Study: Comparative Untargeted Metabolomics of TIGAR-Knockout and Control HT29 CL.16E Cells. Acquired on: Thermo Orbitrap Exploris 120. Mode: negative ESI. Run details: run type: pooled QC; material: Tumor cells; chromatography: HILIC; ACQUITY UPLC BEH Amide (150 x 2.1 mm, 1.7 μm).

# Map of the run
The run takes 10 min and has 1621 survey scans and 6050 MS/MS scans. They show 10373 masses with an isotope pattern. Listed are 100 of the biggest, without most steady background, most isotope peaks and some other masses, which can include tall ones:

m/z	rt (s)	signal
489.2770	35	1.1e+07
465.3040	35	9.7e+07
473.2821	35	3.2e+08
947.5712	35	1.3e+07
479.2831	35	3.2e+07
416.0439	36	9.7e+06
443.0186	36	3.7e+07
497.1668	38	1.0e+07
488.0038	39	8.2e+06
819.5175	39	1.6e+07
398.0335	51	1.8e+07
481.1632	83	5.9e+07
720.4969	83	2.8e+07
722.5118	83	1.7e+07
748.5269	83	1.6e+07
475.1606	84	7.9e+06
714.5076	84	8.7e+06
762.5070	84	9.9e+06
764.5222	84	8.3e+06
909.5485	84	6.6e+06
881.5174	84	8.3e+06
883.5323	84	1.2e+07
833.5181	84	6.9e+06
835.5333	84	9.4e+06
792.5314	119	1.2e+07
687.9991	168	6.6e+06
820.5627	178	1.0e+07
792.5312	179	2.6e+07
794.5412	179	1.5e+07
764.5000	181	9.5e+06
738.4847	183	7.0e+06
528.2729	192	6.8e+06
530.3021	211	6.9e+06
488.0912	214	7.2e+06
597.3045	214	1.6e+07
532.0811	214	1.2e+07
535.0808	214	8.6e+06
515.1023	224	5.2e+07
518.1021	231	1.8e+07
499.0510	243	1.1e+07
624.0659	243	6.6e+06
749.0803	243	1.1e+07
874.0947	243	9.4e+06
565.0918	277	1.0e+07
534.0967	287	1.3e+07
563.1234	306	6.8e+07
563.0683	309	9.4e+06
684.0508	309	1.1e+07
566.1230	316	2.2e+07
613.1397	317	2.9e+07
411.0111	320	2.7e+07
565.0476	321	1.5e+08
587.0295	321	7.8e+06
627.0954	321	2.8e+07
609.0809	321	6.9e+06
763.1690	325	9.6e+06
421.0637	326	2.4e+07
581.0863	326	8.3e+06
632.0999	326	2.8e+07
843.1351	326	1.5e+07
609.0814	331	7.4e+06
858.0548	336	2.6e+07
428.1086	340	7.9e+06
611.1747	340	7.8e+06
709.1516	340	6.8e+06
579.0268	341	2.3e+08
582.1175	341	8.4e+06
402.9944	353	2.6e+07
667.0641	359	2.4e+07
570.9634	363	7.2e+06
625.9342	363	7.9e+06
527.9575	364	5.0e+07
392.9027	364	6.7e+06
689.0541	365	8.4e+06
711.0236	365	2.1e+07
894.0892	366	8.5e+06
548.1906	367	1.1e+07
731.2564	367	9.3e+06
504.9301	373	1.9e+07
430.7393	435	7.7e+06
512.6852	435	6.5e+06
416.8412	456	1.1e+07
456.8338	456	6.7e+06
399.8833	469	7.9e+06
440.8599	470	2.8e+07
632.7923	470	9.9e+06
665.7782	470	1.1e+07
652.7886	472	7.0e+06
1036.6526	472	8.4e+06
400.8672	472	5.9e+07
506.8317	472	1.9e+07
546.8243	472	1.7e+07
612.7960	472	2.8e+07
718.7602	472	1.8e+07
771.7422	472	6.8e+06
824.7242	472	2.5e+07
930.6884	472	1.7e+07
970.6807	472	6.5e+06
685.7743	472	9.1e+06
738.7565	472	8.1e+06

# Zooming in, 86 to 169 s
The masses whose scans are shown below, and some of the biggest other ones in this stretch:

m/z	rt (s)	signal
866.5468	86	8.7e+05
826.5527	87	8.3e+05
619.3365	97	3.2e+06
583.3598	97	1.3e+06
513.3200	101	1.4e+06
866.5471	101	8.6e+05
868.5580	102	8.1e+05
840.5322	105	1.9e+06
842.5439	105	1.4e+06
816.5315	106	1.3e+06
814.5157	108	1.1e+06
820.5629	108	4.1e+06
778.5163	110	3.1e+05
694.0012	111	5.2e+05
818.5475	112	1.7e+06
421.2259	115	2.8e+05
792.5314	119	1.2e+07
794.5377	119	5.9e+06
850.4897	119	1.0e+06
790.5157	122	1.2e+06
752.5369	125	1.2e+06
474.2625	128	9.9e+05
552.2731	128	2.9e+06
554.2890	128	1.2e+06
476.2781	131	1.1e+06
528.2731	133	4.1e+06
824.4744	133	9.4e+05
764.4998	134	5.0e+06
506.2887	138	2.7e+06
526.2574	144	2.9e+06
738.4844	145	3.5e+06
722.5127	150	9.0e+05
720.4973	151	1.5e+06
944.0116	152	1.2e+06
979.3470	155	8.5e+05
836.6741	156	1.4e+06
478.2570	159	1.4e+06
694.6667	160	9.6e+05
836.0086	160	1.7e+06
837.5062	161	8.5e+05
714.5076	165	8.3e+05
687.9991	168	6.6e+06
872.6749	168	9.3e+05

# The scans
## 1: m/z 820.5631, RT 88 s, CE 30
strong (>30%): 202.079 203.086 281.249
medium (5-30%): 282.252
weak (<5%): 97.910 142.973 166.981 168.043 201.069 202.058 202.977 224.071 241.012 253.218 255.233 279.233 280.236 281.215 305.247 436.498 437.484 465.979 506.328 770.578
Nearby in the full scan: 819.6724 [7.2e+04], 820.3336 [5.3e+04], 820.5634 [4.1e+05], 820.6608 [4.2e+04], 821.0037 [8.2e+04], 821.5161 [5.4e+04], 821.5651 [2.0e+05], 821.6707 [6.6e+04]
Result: Ion formula probably C44H84ClNO8P-. Estimated probability 0.51.
Peaks: 279.233 C18H31O2-; 281.249 C18H33O2-

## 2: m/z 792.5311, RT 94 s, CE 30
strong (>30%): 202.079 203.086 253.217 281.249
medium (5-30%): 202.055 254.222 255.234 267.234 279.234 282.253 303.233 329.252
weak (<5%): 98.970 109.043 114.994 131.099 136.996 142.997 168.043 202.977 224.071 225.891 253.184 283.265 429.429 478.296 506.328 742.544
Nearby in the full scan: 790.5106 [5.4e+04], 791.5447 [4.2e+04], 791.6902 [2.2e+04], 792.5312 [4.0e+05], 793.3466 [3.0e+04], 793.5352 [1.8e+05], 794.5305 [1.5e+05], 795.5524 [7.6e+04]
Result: Likely the lipid PC 34:2 (C42H80NO8P, [M+Cl]-). Estimated probability 0.71.
Peaks: 253.217 C16H29O2-; 255.234 C16H31O2-; 267.234 C17H31O2-; 281.249 C18H33O2-; 283.265 C18H35O2-; 303.233 C20H31O2-

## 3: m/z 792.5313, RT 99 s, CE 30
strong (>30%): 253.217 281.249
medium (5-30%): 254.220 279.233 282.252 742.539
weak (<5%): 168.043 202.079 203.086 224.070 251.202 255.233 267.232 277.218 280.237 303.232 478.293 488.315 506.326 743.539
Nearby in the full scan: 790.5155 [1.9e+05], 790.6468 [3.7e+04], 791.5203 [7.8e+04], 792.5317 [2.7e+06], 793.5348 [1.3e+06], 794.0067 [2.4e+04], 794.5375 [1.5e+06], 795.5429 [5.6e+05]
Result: Likely the lipid PC 34:2 (C42H80NO8P, [M+Cl]-). Estimated probability 0.73.
Peaks: 253.217 C16H29O2-; 255.233 C16H31O2-; 279.233 C18H31O2-; 281.249 C18H33O2-

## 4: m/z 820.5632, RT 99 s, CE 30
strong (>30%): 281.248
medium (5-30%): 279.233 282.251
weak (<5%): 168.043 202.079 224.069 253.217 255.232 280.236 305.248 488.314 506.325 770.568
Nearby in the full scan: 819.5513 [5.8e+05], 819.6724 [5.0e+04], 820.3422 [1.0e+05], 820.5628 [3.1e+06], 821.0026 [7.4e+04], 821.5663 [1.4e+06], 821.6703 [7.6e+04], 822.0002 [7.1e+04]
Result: Ion formula probably C44H84ClNO8P-. Estimated probability 0.51.
Peaks: 279.233 C18H31O2-; 281.248 C18H33O2-

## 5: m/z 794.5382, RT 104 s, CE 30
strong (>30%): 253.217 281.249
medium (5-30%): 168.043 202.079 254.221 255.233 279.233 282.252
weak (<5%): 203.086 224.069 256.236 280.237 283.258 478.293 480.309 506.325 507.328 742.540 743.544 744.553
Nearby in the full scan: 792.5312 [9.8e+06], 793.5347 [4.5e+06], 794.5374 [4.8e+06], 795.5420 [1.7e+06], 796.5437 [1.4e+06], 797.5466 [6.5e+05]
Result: A weak lead: PC 34:2, C42H80NO8P, [M+Cl]-. What was isolated is the M+2 isotope of that ion. Estimated probability 0.65.

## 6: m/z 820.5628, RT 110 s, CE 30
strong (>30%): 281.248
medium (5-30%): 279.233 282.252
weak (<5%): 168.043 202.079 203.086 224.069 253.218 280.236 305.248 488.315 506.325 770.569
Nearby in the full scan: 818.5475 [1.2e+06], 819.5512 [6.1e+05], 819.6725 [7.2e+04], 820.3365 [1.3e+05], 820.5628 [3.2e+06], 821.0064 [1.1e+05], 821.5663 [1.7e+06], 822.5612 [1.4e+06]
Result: Ion formula probably C44H84ClNO8P-. Estimated probability 0.51.
Peaks: 279.233 C18H31O2-; 281.248 C18H33O2-

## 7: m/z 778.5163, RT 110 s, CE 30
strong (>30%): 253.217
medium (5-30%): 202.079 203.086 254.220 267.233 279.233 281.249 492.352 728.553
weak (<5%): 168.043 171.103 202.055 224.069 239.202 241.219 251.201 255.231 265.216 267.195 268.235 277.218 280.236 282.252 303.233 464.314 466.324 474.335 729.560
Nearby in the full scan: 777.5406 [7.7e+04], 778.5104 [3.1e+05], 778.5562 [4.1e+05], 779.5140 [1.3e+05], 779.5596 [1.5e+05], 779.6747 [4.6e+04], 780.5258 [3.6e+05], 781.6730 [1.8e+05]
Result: Ion formula probably C41H78ClNO8P-.
Peaks: 253.217 C16H29O2-; 267.233 C17H31O2-; 279.233 C18H31O2-; 281.249 C18H33O2-

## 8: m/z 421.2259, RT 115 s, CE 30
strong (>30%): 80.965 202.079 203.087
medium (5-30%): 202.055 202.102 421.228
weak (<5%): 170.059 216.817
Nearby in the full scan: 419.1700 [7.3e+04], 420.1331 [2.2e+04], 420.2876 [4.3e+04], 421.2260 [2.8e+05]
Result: Composition C20H37O7S-; not identified further. Estimated probability 1.00. Likely class: Fatty Acyls.
Peaks: 80.965 HO3S-; 421.228 C20H37O7S- precursor

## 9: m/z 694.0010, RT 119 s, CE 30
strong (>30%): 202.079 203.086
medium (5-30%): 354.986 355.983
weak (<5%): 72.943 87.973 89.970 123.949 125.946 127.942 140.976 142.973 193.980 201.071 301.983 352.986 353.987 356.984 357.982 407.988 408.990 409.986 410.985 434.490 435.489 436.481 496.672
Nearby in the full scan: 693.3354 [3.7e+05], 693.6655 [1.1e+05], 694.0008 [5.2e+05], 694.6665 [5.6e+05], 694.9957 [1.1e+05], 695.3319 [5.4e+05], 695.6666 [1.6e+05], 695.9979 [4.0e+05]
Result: Likely inorganic or metal-containing ion. Estimated probability 0.80. The spectrum may be mixed.

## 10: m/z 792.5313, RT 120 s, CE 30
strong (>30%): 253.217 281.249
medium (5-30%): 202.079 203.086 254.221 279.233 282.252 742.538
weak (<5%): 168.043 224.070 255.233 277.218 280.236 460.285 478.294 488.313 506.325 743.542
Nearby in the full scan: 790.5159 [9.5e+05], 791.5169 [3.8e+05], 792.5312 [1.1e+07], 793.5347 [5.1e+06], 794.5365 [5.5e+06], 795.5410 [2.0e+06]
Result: Likely the lipid PC 34:2 (C42H80NO8P, [M+Cl]-). Estimated probability 0.73.
Peaks: 253.217 C16H29O2-; 255.233 C16H31O2-; 279.233 C18H31O2-; 281.249 C18H33O2-

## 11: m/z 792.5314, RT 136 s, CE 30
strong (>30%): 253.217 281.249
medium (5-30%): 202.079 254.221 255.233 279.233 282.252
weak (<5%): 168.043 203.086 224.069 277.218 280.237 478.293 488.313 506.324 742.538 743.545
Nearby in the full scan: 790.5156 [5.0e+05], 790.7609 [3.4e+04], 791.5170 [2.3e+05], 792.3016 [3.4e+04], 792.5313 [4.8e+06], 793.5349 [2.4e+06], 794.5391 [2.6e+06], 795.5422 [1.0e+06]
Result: Likely the lipid PC 34:2 (C42H80NO8P, [M+Cl]-). Estimated probability 0.73.
Peaks: 253.217 C16H29O2-; 255.233 C16H31O2-; 279.233 C18H31O2-; 281.249 C18H33O2-

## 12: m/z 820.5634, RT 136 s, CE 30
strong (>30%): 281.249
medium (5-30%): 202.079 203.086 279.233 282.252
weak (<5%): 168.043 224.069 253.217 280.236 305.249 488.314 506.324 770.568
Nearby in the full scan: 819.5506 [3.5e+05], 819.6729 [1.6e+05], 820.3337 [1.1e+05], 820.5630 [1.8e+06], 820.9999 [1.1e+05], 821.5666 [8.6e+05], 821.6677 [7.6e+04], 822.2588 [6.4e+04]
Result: Ion formula probably C44H84ClNO8P-. Estimated probability 0.51.
Peaks: 279.233 C18H31O2-; 281.249 C18H33O2-

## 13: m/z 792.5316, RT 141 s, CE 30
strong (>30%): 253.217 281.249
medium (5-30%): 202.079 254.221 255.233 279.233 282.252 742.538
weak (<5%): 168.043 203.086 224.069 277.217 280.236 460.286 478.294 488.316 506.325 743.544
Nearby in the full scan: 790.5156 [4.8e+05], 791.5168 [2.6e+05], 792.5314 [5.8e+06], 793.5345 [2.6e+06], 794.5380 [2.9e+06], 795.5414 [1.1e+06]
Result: Ion C42H80ClNO8P-, likely [M+Cl]- of C42H80NO8P; structure open. Estimated probability 0.70. Likely class: Glycerophospholipids.
Peaks: 253.217 C16H29O2-; 255.233 C16H31O2-; 279.233 C18H31O2-; 281.249 C18H33O2-

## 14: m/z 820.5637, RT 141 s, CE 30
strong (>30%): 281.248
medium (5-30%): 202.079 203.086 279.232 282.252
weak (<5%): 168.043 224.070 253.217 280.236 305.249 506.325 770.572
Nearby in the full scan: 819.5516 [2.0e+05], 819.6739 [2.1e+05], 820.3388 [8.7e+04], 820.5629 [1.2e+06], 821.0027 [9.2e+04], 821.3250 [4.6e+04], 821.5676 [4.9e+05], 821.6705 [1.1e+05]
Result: Ion formula probably C44H84ClNO8P-. Estimated probability 0.51.
Peaks: 279.232 C18H31O2-; 281.248 C18H33O2-

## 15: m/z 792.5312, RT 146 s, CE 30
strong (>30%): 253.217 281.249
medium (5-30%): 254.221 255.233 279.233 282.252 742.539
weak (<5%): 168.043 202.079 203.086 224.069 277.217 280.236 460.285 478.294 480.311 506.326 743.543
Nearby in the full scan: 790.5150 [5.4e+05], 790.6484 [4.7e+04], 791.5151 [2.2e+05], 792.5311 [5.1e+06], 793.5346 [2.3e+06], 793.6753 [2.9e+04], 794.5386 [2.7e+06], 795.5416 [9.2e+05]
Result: Likely the lipid PC 34:2 (C42H80NO8P, [M+Cl]-). Estimated probability 0.73.
Peaks: 253.217 C16H29O2-; 255.233 C16H31O2-; 279.233 C18H31O2-; 281.249 C18H33O2-

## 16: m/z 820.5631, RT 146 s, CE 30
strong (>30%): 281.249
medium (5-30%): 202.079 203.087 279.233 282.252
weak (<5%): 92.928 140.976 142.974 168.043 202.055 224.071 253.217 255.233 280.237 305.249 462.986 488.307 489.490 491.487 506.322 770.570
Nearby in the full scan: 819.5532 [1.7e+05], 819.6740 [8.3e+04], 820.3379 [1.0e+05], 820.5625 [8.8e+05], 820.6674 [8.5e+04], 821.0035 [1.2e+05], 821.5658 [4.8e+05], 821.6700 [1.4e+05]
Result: Ion formula probably C44H84ClNO8P-. Estimated probability 0.51.
Peaks: 279.233 C18H31O2-; 281.249 C18H33O2-

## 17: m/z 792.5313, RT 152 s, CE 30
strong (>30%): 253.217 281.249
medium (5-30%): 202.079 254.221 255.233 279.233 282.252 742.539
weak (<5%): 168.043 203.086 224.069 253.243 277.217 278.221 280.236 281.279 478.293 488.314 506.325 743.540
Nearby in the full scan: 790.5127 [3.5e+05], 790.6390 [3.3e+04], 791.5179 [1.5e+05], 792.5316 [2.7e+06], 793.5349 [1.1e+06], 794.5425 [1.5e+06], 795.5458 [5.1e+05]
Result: Likely the lipid PC 34:2 (C42H80NO8P, [M+Cl]-). Estimated probability 0.73.
Peaks: 253.217 C16H29O2-; 255.233 C16H31O2-; 279.233 C18H31O2-; 281.249 C18H33O2-

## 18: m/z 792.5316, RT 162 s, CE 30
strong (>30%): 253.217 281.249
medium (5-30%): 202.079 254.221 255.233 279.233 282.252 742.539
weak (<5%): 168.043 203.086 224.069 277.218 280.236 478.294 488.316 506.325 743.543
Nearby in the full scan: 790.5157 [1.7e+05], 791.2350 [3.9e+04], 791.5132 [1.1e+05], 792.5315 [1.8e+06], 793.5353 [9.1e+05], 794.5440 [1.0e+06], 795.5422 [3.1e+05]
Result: Likely the lipid PC 34:2 (C42H80NO8P, [M+Cl]-). Estimated probability 0.73.
Peaks: 253.217 C16H29O2-; 255.233 C16H31O2-; 279.233 C18H31O2-; 281.249 C18H33O2-

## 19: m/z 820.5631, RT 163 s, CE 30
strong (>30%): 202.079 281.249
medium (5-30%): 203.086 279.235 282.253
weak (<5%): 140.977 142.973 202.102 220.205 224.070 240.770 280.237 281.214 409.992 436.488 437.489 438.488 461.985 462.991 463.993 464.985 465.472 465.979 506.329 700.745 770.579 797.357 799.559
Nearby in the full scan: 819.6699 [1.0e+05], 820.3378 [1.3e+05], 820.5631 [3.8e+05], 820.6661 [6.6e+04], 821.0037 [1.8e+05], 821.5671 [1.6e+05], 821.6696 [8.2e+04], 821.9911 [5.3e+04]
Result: Ion formula probably C44H84ClNO8P-. Estimated probability 0.51. The spectrum may be mixed.
Peaks: 281.249 C18H33O2-

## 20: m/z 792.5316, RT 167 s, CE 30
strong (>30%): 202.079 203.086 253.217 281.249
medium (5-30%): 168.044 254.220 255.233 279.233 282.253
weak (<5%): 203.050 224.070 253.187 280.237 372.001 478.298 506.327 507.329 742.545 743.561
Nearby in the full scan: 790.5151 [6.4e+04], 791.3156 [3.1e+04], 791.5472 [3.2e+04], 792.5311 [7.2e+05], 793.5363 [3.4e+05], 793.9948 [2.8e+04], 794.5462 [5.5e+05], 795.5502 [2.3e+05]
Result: Likely the lipid PC 34:2 (C42H80NO8P, [M+Cl]-). Estimated probability 0.73.
Peaks: 224.070 C8H15ClNO4-; 253.217 C16H29O2-; 255.233 C16H31O2-; 279.233 C18H31O2-; 281.249 C18H33O2-

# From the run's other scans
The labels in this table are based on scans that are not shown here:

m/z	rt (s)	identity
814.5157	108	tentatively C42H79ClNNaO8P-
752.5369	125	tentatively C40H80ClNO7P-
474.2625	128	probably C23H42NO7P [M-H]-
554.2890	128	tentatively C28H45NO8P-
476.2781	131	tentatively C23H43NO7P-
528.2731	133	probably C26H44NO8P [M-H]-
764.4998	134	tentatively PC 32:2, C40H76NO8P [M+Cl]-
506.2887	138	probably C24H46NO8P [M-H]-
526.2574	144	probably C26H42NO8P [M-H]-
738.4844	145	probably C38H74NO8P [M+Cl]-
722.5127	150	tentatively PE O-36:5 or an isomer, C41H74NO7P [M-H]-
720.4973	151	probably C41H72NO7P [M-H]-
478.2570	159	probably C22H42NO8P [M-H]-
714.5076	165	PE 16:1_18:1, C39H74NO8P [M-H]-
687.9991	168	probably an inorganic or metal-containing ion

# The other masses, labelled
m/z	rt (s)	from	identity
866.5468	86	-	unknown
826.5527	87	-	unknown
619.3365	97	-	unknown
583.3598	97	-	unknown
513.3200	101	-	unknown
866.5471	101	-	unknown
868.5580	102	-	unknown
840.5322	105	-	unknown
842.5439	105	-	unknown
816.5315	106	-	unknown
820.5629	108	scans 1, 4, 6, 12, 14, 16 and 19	tentatively C44H84ClNO8P-
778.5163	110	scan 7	tentatively C41H78ClNO8P-
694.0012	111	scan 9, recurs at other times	probably an inorganic or metal-containing ion (perhaps background, or a peak's tail)
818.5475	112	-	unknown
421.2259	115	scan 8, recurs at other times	C20H37O7S- (perhaps background, or a peak's tail)
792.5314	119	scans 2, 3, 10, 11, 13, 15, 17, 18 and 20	likely PC 34:2, C42H80NO8P [M+Cl]-
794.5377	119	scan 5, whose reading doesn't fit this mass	unknown
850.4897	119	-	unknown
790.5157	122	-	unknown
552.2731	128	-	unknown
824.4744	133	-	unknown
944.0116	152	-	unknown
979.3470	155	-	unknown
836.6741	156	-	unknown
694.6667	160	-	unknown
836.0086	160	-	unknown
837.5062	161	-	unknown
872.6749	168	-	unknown